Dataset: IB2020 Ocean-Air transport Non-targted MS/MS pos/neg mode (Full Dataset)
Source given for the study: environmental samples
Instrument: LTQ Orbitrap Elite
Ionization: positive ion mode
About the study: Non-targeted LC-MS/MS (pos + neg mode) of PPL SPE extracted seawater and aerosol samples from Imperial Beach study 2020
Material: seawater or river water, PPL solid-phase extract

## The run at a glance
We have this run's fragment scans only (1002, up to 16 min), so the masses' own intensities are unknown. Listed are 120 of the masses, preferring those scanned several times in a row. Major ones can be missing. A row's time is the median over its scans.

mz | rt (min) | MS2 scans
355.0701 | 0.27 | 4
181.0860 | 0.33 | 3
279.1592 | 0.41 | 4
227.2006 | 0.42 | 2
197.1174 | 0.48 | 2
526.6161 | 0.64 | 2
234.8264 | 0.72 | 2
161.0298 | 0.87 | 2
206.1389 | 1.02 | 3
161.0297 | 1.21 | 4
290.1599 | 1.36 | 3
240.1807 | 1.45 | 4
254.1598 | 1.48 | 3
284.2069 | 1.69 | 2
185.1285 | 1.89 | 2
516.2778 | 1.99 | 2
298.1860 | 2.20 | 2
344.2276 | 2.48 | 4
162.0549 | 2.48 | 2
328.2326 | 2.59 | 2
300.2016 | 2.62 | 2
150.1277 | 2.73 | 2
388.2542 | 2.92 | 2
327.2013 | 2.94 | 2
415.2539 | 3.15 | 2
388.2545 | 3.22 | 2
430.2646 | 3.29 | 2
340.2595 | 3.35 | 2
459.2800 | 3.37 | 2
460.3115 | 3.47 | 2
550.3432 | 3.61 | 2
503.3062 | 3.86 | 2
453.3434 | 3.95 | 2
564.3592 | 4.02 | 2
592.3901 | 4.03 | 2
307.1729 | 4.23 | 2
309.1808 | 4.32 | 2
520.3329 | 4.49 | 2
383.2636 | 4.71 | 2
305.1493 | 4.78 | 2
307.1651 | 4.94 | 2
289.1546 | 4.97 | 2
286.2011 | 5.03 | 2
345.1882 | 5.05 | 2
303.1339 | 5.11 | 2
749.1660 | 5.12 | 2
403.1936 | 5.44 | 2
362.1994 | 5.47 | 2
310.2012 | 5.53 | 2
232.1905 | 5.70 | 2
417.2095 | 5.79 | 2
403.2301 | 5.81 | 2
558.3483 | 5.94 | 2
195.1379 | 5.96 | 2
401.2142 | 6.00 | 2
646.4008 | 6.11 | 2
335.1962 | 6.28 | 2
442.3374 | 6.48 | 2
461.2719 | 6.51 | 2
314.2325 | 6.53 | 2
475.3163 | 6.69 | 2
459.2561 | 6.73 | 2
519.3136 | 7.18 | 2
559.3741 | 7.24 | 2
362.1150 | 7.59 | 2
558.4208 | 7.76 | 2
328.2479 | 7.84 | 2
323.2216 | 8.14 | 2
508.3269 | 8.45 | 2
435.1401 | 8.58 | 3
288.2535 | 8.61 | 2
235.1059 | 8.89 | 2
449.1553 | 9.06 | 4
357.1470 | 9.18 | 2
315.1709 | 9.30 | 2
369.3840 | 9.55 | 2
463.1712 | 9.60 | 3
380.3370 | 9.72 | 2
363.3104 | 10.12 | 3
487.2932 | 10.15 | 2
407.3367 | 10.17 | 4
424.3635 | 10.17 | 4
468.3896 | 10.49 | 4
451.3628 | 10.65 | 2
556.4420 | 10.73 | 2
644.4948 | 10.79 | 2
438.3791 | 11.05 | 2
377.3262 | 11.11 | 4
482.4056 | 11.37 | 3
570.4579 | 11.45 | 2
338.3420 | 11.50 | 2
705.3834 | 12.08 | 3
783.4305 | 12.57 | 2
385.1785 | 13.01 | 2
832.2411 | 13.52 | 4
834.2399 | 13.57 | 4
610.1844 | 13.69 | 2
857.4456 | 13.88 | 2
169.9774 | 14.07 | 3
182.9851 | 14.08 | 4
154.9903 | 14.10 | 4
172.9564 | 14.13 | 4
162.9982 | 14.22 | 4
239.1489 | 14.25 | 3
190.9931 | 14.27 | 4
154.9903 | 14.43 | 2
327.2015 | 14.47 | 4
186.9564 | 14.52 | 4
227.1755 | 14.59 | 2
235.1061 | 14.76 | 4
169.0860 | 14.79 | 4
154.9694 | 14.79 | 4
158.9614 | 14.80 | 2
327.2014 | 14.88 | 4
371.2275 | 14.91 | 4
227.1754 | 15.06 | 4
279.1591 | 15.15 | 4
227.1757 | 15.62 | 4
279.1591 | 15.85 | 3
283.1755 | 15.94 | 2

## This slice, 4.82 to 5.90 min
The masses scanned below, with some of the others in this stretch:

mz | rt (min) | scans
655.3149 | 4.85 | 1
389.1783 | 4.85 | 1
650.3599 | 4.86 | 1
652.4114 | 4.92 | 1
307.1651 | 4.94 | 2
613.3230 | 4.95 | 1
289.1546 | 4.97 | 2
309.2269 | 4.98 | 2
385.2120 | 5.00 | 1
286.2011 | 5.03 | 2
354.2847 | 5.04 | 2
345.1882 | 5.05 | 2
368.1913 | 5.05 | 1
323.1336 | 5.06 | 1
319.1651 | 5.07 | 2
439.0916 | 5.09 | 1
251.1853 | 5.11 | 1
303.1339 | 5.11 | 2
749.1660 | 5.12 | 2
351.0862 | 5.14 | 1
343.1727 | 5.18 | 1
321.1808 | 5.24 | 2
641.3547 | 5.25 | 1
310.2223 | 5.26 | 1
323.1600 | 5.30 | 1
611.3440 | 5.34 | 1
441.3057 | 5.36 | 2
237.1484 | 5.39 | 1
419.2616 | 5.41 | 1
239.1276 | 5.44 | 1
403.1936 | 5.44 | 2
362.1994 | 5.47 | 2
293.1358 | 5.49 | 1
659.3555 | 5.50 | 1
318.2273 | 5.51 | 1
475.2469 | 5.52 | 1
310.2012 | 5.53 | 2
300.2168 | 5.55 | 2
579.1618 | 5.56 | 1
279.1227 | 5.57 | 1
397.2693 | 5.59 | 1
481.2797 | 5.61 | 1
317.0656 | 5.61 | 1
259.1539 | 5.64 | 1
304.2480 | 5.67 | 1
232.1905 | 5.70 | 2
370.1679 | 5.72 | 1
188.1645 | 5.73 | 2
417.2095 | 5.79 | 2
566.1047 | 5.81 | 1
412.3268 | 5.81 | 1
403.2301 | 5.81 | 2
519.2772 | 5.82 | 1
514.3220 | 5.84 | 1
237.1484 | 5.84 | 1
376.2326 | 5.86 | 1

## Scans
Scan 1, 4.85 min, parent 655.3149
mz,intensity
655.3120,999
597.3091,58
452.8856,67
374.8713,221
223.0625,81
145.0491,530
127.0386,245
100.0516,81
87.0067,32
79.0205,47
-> Tentatively COC(=O)COCCOCCOCCOCCOCCOCCOCCOCCOCCOCCOCCOCC(=O)O (C27H52O16, [M+Na]+). Likely class: Carboxylic acids and derivatives. Another ion of the same compound would help confirm this.
Peak formulas, by exact mass:
- m/z 87.0067 C3H3O3+
- m/z 127.0386 C6H7O3+
- m/z 145.0491 C6H9O4+
- m/z 597.3091 C27H49O14+
- m/z 655.3120 C27H52NaO16+ precursor

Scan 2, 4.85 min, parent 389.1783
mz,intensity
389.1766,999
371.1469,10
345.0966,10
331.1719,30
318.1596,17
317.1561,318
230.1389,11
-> C16H30NaO9+; most likely C16H30O9 as [M+Na]+. No structure assigned.
Peak formulas, by exact mass:
- m/z 317.1561 C13H26NaO7+ (C3H4O2 lost)
- m/z 331.1719 C14H28NaO7+ (C2H2O2 lost)
- m/z 389.1766 C16H30NaO9+ precursor

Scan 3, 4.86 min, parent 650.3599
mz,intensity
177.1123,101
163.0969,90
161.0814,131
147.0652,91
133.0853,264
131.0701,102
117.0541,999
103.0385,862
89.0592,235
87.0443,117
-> Elutes with scan 1, and together they fit one molecule, C27H52O16, as [M+Na]+ there and [M+NH4]+ here. Tentatively COC(=O)COCCOCCOCCOCCOCCOCCOCCOCCOCCOCCOCCOCC(=O)O (C27H52O16, [M+NH4]+). Likely class: Carboxylic acids and derivatives.
Peak formulas, by exact mass:
- m/z 87.0443 C4H7O2+
- m/z 89.0592 C4H9O2+
- m/z 103.0385 C4H7O3+
- m/z 117.0541 C5H9O3+
- m/z 131.0701 C6H11O3+
- m/z 133.0853 C6H13O3+
- m/z 147.0652 C6H11O4+
- m/z 177.1123 C8H17O4+
Chance of each structure for C27H52O16 [M+NH4]+:
- COC(=O)COCCOCCOCCOCCOCCOCCOCCOCCOCCOCCOCCOCC(=O)O, p=69%
- none of these, p=31%

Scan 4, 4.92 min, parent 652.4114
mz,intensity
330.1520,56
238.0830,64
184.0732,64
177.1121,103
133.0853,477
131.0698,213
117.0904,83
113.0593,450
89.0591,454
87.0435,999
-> Tentatively HO-PEG14-OH, OCCOCCOCCOCCOCCOCCOCCOCCOCCOCCOCCOCCOCCOCCO (C28H58O15, [M+NH4]+). Likely class: Organooxygen compounds.
Peak formulas, by exact mass:
- m/z 87.0435 C4H7O2+
- m/z 89.0591 C4H9O2+
- m/z 113.0593 C6H9O2+
- m/z 117.0904 C6H13O2+
- m/z 131.0698 C6H11O3+
- m/z 133.0853 C6H13O3+
- m/z 177.1121 C8H17O4+
Chance of each structure for C28H58O15 [M+NH4]+:
- HO-PEG14-OH, OCCOCCOCCOCCOCCOCCOCCOCCOCCOCCOCCOCCOCCOCCO, p=67%
- none of these, p=33%

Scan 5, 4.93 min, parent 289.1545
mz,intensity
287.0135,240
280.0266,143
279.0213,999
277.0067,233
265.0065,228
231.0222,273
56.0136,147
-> Composition C16H21N2O3+; not identified further. This scan alone may not settle the call.

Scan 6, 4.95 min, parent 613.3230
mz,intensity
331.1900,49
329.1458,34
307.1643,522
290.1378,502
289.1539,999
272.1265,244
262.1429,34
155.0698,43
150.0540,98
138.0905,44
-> The ion at 307.1643 would be the monomer if this is a proton-bound dimer. By mass alone: 150.0540 C8H8NO2+. Candidate ion formulas, none certain: C32H45N4O8+ 0.15.

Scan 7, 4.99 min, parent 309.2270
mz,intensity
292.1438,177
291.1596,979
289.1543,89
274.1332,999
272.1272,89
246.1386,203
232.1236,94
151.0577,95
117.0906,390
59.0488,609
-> Ion formula probably C15H33O6+. This scan alone may not settle the call.

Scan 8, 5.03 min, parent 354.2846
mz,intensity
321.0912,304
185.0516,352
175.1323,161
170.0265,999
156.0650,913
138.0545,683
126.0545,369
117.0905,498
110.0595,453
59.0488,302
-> Composition C17H40NO6+; not identified further. This scan alone may not settle the call.

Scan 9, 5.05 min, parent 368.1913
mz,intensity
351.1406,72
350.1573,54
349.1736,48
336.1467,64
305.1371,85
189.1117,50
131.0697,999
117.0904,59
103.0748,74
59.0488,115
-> By mass alone: 131.0697 C6H11O3+, 117.0904 C6H13O2+, 103.0748 C5H11O2+, 59.0488 C3H7O+. Candidate ion formulas, none certain: C15H30NO9+ 0.36.

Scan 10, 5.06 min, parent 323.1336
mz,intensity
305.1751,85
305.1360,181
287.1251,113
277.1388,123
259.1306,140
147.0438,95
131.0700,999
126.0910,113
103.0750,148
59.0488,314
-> Ion formula probably C13H23O9+.
Peak formulas, by exact mass:
- m/z 59.0488 C3H7O+
- m/z 103.0750 C5H11O2+
- m/z 131.0700 C6H11O3+ (C7H12O6 lost)
- m/z 147.0438 C9H7O2+
Chance of each structure for C13H22O9 [M+H]+:
- bis(1-ethoxycarbonyloxypropan-2-yl) carbonate, CCOC(=O)OCC(C)OC(=O)OC(C)COC(=O)OCC, p=14%
- bis(3-ethoxycarbonyloxypropyl) carbonate, CCOC(=O)OCCCOC(=O)OCCCOC(=O)OCC, p=4%
- CCOC(=O)C(CO)COC(=O)OCC(CO)C(=O)OCC, p=4%
- bis(2-ethoxycarbonyloxypropyl) carbonate, CCOC(=O)OC(C)COC(=O)OCC(C)OC(=O)OCC, p=3%
- none of these, p=75%

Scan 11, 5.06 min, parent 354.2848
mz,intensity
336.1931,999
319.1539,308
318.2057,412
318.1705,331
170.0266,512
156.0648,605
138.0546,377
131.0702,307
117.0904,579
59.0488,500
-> Composition C17H40NO6+; not identified further. This scan alone may not settle the call.

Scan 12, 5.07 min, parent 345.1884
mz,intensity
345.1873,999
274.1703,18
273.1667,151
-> C15H30NaO7+; most likely C15H30O7 as [M+Na]+. No structure assigned.
Peak formulas, by exact mass:
- m/z 273.1667 C12H26NaO5+ (C3H4O2 lost)
- m/z 345.1873 C15H30NaO7+ precursor
Chance of each structure for C15H30O7 [M+Na]+:
- CCCCOCCOCCOCCOCCOCCC(=O)O, p=49%
- none of these, p=51%

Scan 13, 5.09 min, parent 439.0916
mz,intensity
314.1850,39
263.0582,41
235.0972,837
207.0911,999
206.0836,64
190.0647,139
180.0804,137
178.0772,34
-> Candidate ion formulas, none certain: C17H19N4O8S+ 0.62. Top candidate: [M+H]+ of C17H18N4O8S.

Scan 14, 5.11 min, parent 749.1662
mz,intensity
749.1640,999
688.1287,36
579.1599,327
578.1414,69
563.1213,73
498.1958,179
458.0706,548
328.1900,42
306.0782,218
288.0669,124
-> Ion formula probably C37H37N2O9S3+. Likely class: Benzene and substituted derivatives.
Peak formulas, by exact mass:
- m/z 306.0782 C15H16NO4S+
- m/z 328.1900 C20H26NO3+
- m/z 458.0706 C22H20NO6S2+
- m/z 498.1958 C30H30N2O3S+•
- m/z 579.1599 C30H31N2O6S2+ (C7H6O3S lost)
- m/z 749.1640 C37H37N2O9S3+ precursor

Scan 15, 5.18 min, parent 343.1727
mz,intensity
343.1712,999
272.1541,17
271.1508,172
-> C15H28NaO7+; most likely C15H28O7 as [M+Na]+. No structure assigned.
Peak formulas, by exact mass:
- m/z 271.1508 C12H24NaO5+ (C3H4O2 lost)
- m/z 343.1712 C15H28NaO7+ precursor
Chance of each structure for C15H28O7 [M+Na]+:
- C=CC(=O)OCCOCCOCCOCCOCCOCC, p=10%
- C=CC(=O)OC(C)COCC(COCC(C)O)OCC(C)O, p=10%
- C=CC(=O)OCC(O)COCCCCCCOCC(O)CO, p=5%
- C=CC(=O)OCCOCC(COCCOC)COCCOC, p=3%
- none of these, p=72%

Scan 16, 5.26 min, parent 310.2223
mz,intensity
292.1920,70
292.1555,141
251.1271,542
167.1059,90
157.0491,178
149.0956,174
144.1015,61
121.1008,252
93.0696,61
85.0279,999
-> By mass alone: 93.0696 C7H9+, 85.0279 C4H5O2+.

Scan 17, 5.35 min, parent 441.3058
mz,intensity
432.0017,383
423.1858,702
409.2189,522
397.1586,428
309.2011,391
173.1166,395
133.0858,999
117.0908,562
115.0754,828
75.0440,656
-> Ion formula probably C21H45O9+.

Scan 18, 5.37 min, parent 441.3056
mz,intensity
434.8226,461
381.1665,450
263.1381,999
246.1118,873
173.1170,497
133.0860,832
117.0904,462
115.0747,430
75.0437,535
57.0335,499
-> C21H45O9+; most likely C21H44O9 as [M+H]+. No structure assigned.

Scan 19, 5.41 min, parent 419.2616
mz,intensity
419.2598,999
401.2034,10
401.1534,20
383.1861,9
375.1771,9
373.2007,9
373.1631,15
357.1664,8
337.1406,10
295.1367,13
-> Composition C19H40NaO8+; not identified further. Another ion of the same compound would help confirm this.

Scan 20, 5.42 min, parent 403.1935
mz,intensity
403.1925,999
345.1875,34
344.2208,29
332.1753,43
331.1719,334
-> C17H32NaO9+; most likely C17H32O9 as [M+Na]+. No structure assigned. Likely class: Carboxylic acids and derivatives.
Peak formulas, by exact mass:
- m/z 331.1719 C14H28NaO7+ (C3H4O2 lost)
- m/z 345.1875 C15H30NaO7+ (C2H2O2 lost)
- m/z 403.1925 C17H32NaO9+ precursor
Chance of each structure for C17H32O9 [M+Na]+:
- C=CCOCCOCCOCCOCCOCCOCCOCC(=O)O, p=21%
- C=COCCOCCOCCOCCOCCOCCOCCC(=O)O, p=13%
- C=CC(=O)OCCOCCOCCOCCOCCOCCOCCO, p=4%
- none of these, p=62%

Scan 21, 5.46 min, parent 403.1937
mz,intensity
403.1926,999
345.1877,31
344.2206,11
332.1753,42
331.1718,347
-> C17H32NaO9+; most likely C17H32O9 as [M+Na]+. No structure assigned. Likely class: Carboxylic acids and derivatives.
Peak formulas, by exact mass:
- m/z 331.1718 C14H28NaO7+ (C3H4O2 lost)
- m/z 345.1877 C15H30NaO7+ (C2H2O2 lost)
- m/z 403.1926 C17H32NaO9+ precursor
Chance of each structure for C17H32O9 [M+Na]+:
- C=CCOCCOCCOCCOCCOCCOCCOCC(=O)O, p=21%
- C=COCCOCCOCCOCCOCCOCCOCCC(=O)O, p=13%
- C=CC(=O)OCCOCCOCCOCCOCCOCCOCCO, p=4%
- none of these, p=62%

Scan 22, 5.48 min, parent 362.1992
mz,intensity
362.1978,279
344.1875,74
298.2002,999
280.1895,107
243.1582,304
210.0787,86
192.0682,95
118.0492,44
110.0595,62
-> Ion formula probably C17H32NO5S+. This scan alone may not settle the call.
Peak formulas, by exact mass:
- m/z 110.0595 C6H8NO+
- m/z 118.0492 C4H8NO3+
- m/z 192.0682 C7H14NO3S+ (C10H18O2 lost)
- m/z 210.0787 C7H16NO4S+ (C10H16O lost)
- m/z 243.1582 C13H23O4+ (C4H9NOS lost)
- m/z 280.1895 C16H26NO3+
- m/z 298.2002 C16H28NO4+ (CH4OS lost)
- m/z 344.1875 C17H30NO4S+ (H2O lost)
- m/z 362.1978 C17H32NO5S+ precursor

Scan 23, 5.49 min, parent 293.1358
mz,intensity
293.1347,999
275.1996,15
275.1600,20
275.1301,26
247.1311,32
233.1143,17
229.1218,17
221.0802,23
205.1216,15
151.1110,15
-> Composition C14H22NaO5+; not identified further. Another ion of the same compound would help confirm this.

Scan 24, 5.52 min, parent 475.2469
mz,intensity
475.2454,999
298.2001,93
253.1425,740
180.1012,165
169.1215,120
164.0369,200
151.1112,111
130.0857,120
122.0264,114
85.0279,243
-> By mass alone: 169.1215 C10H17O2+, 151.1112 C10H15O+, 130.0857 C6H12NO2+, 85.0279 C4H5O2+. Candidate ion formulas, none certain: C22H39N2O7S+ 0.27.

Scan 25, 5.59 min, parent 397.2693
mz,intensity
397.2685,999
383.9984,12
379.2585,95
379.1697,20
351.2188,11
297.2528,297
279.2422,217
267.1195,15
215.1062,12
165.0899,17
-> Ion formula probably C21H37N2O5+.
Peak formulas, by exact mass:
- m/z 165.0899 C10H13O2+
- m/z 215.1062 C14H15O2+
- m/z 279.2422 C17H31N2O+ (C4H6O4 lost)
- m/z 297.2528 C17H33N2O2+ (C4H4O3 lost)
- m/z 379.2585 C21H35N2O4+ (H2O lost)
- m/z 397.2685 C21H37N2O5+ precursor

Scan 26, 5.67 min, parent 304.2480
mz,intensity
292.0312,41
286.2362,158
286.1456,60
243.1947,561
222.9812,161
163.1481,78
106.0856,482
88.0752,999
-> Neutral losses: H2O to 286.2362. Candidate ion formulas, none certain: C16H34NO4+ 0.96. Top candidate: [M+H]+ of C16H33NO4. Under C16H34NO4+: peaks explained: 286.2362 C16H32NO3+, 243.1947 C14H27O3+, 163.1481 C12H19+, 106.0856 C4H12NO2+, 88.0752 C4H10NO+.

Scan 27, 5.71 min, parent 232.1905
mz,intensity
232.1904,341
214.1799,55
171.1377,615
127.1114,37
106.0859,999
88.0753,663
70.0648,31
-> Likely N,N-bis(2-hydroxyethyl)octanamide, CCCCCCCC(=O)N(CCO)CCO (C12H25NO3, [M+H]+). Likely class: Fatty Acyls.
Peak formulas, by exact mass:
- m/z 88.0753 C4H10NO+ (C8H16O2 lost)
- m/z 106.0859 C4H12NO2+ (*N(CCO)CCO)
- m/z 171.1377 C10H19O2+ (C2H7NO lost)
- m/z 214.1799 C12H24NO2+ (H2O lost)
- m/z 232.1904 C12H26NO3+ precursor
Chance of each structure for C12H25NO3 [M+H]+:
- N,N-bis(2-hydroxyethyl)octanamide, CCCCCCCC(=O)N(CCO)CCO, p=78%
- none of these, p=22%

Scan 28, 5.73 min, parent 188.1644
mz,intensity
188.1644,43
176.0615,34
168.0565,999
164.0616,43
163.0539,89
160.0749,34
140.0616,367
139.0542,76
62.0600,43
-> Composition C10H22NO2+; not identified further. This scan alone may not settle the call.

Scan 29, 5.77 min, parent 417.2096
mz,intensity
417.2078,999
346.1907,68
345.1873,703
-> C18H34NaO9+; most likely C18H34O9 as [M+Na]+. No structure assigned.
Peak formulas, by exact mass:
- m/z 345.1873 C15H30NaO7+ (C3H4O2 lost)
- m/z 417.2078 C18H34NaO9+ precursor
Chance of each structure for C18H34O9 [M+Na]+:
- C=CCOCCOCCOCCOCCOCCOCCOCCC(=O)O, p=18%
- none of these, p=82%

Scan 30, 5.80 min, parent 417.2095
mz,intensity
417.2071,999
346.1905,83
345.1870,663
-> C18H34NaO9+; most likely C18H34O9 as [M+Na]+. No structure assigned.
Peak formulas, by exact mass:
- m/z 345.1870 C15H30NaO7+ (C3H4O2 lost)
- m/z 417.2071 C18H34NaO9+ precursor
Chance of each structure for C18H34O9 [M+Na]+:
- C=CCOCCOCCOCCOCCOCCOCCOCCC(=O)O, p=18%
- none of these, p=82%

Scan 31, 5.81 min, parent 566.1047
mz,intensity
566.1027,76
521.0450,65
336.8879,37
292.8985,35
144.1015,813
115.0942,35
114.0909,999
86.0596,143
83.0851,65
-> By mass alone: 144.1015 C7H14NO2+, 114.0909 C6H12NO+, 86.0596 C4H8NO+, 83.0851 C6H11+.

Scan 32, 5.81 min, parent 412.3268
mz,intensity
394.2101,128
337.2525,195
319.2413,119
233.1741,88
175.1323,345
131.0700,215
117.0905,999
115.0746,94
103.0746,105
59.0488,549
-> C20H46NO7+; most likely C20H42O7 as [M+NH4]+. No structure assigned. Likely class: Organooxygen compounds. This scan alone may not settle the call.
Peak formulas, by exact mass:
- m/z 59.0488 C3H7O+
- m/z 103.0746 C5H11O2+
- m/z 115.0746 C6H11O2+
- m/z 117.0905 C6H13O2+
- m/z 131.0700 C6H11O3+
- m/z 175.1323 C9H19O3+
Chance of each structure for C20H42O7 [M+NH4]+:
- CCOC(C)COC(C)COC(C)COC(C)COC(C)COC(C)CO, p=35%
- CCOCC(C)OCC(C)OCC(C)OCC(C)OCC(C)OCC(C)O, p=22%
- none of these, p=43%

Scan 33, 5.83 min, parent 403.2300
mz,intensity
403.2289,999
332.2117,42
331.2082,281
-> C18H36NaO8+; most likely C18H36O8 as [M+Na]+. No structure assigned.
Peak formulas, by exact mass:
- m/z 331.2082 C15H32NaO6+ (C3H4O2 lost)
- m/z 403.2289 C18H36NaO8+ precursor

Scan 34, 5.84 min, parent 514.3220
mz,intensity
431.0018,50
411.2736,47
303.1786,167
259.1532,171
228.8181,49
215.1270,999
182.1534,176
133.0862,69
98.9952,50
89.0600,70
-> C23H48NO11+; most likely C23H44O11 as [M+NH4]+. No structure assigned.
Peak formulas, by exact mass:
- m/z 89.0600 C4H9O2+
- m/z 133.0862 C6H13O3+
- m/z 182.1534 C11H20NO+
- m/z 215.1270 C11H19O4+
- m/z 259.1532 C13H23O5+
Chance of each structure for C23H44O11 [M+NH4]+:
- O=C(O)CCCCCCCC(=O)OCCOCCOCCOCCOCCOCCOCCO (in silico), p=15%
- O=C(CCCCCCCC(=O)OCCOCCOCCOCCO)OCCOCCOCCO (in silico), p=7%
- none of these, p=78%

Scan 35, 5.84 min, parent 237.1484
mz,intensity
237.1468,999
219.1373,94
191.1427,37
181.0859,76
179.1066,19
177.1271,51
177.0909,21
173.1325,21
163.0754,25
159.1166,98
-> C14H21O3+; most likely C14H20O3 as [M+H]+. No structure assigned.
Peak formulas, by exact mass:
- m/z 159.1166 C12H15+ (C2H6O3 lost)
- m/z 163.0754 C10H11O2+ (C4H10O lost)
- m/z 173.1325 C13H17+ (CH2O2 + H2O lost)
- m/z 177.0909 C11H13O2+ (C3H8O lost)
- m/z 177.1271 C12H17O+ (C2H4O2 lost)
- m/z 179.1066 C11H15O2+ (C3H6O lost)
- m/z 181.0859 C10H13O3+ (C4H8 lost)
- m/z 191.1427 C13H19O+ (CH2O2 lost)
- m/z 219.1373 C14H19O2+ (H2O lost)
- m/z 237.1468 C14H21O3+ precursor

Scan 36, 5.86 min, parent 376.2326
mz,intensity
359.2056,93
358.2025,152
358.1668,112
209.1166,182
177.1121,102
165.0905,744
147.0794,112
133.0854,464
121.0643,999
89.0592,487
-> Likely OCCOCCOCCOCCOCCOCCOc1ccccc1 (C18H30O7, [M+NH4]+). Likely class: Phenol ethers.
Peak formulas, by exact mass:
- m/z 89.0592 C4H9O2+ (*CCOCCO)
- m/z 121.0643 C8H9O+ (*CCOc1ccccc1)
- m/z 133.0854 C6H13O3+ (*CCOCCOCCO)
- m/z 147.0794 C10H11O+
- m/z 165.0905 C10H13O2+ (*CCOCCOc1ccccc1)
- m/z 177.1121 C8H17O4+ (*CCOCCOCCOCCO)
- m/z 359.2056 C18H31O7+ (NH3 lost)
Chance of each structure for C18H30O7 [M+NH4]+:
- OCCOCCOCCOCCOCCOCCOc1ccccc1, p=75%
- none of these, p=25%

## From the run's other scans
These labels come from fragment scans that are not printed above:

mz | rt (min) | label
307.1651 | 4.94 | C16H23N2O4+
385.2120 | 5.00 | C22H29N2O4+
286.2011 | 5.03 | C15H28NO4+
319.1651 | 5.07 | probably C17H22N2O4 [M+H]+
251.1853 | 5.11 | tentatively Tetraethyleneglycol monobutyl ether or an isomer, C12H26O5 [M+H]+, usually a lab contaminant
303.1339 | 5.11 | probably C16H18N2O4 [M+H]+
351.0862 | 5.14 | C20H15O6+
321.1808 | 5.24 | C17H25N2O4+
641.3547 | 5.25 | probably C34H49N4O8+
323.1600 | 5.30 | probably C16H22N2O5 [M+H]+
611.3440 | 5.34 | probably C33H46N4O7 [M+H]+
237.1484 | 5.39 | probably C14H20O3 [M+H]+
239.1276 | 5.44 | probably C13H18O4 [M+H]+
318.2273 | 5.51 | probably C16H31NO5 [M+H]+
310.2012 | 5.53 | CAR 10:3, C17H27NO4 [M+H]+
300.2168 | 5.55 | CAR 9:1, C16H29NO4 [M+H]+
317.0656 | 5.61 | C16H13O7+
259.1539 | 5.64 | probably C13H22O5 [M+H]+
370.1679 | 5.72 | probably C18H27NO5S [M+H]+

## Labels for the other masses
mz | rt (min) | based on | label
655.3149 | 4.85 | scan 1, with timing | probably [M+Na]+ of the molecule that gives 650.3599 (C27H52O16), usually a lab contaminant
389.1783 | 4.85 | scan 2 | probably C16H30O9 [M+Na]+
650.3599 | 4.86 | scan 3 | tentatively COC(=O)COCCOCCOCCOCCOCCOCCOCCOCCOCCOCCOCCOCC(=O)O, C27H52O16 [M+NH4]+, usually a lab contaminant
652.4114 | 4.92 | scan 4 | tentatively HO-PEG14-OH, C28H58O15 [M+NH4]+, usually a lab contaminant
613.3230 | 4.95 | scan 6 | unknown
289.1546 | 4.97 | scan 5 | probably C16H21N2O3+
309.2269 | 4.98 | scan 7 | tentatively C15H33O6+
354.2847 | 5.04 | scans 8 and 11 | probably C17H40NO6+
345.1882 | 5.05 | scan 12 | probably C15H30O7 [M+Na]+
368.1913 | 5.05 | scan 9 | unknown
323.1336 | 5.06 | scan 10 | tentatively C13H23O9+
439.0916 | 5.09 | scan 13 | unknown
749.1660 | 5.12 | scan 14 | tentatively C37H37N2O9S3+
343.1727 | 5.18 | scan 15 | probably C15H28O7 [M+Na]+
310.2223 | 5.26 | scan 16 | unknown
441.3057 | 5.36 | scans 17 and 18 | probably C21H44O9 [M+H]+
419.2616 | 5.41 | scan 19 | probably C19H40NaO8+
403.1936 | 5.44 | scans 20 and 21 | probably C17H32O9 [M+Na]+
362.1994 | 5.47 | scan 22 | tentatively C17H32NO5S+
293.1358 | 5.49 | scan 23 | probably C14H22NaO5+
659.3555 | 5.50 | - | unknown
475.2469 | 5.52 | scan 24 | unknown
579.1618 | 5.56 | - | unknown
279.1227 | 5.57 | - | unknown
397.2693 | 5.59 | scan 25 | tentatively C21H37N2O5+
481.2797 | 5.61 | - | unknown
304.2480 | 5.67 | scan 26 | unknown
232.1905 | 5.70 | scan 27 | likely N,N-bis(2-hydroxyethyl)octanamide, C12H25NO3 [M+H]+, usually a lab contaminant
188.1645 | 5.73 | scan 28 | probably C10H22NO2+
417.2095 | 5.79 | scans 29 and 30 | probably C18H34O9 [M+Na]+
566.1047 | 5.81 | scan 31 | unknown
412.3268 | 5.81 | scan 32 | probably C20H42O7 [M+NH4]+
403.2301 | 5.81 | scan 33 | probably C18H36O8 [M+Na]+
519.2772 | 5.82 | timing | probably [M+Na]+ of the molecule that gives 514.3220 (C23H44O11), in a PEG-type series, so probably a contaminant
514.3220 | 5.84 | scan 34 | probably C23H44O11 [M+NH4]+, in a PEG-type series, so probably a contaminant
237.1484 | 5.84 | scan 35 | probably C14H20O3 [M+H]+
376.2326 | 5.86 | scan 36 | likely OCCOCCOCCOCCOCCOCCOc1ccccc1, C18H30O7 [M+NH4]+, usually a lab contaminant

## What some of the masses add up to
- At 4.86 min, 2 masses probably come from one molecule, tentatively COC(=O)COCCOCCOCCOCCOCCOCCOCCOCCOCCOCCOCCOCC(=O)O (C27H52O16), usually a lab contaminant: 650.3599 [M+NH4]+ and 655.3149 [M+Na]+.
- At 5.84 min, 2 masses probably come from one molecule, C23H44O11, in a PEG-type series, so probably a contaminant: 514.3220 [M+NH4]+ and 519.2772 [M+Na]+.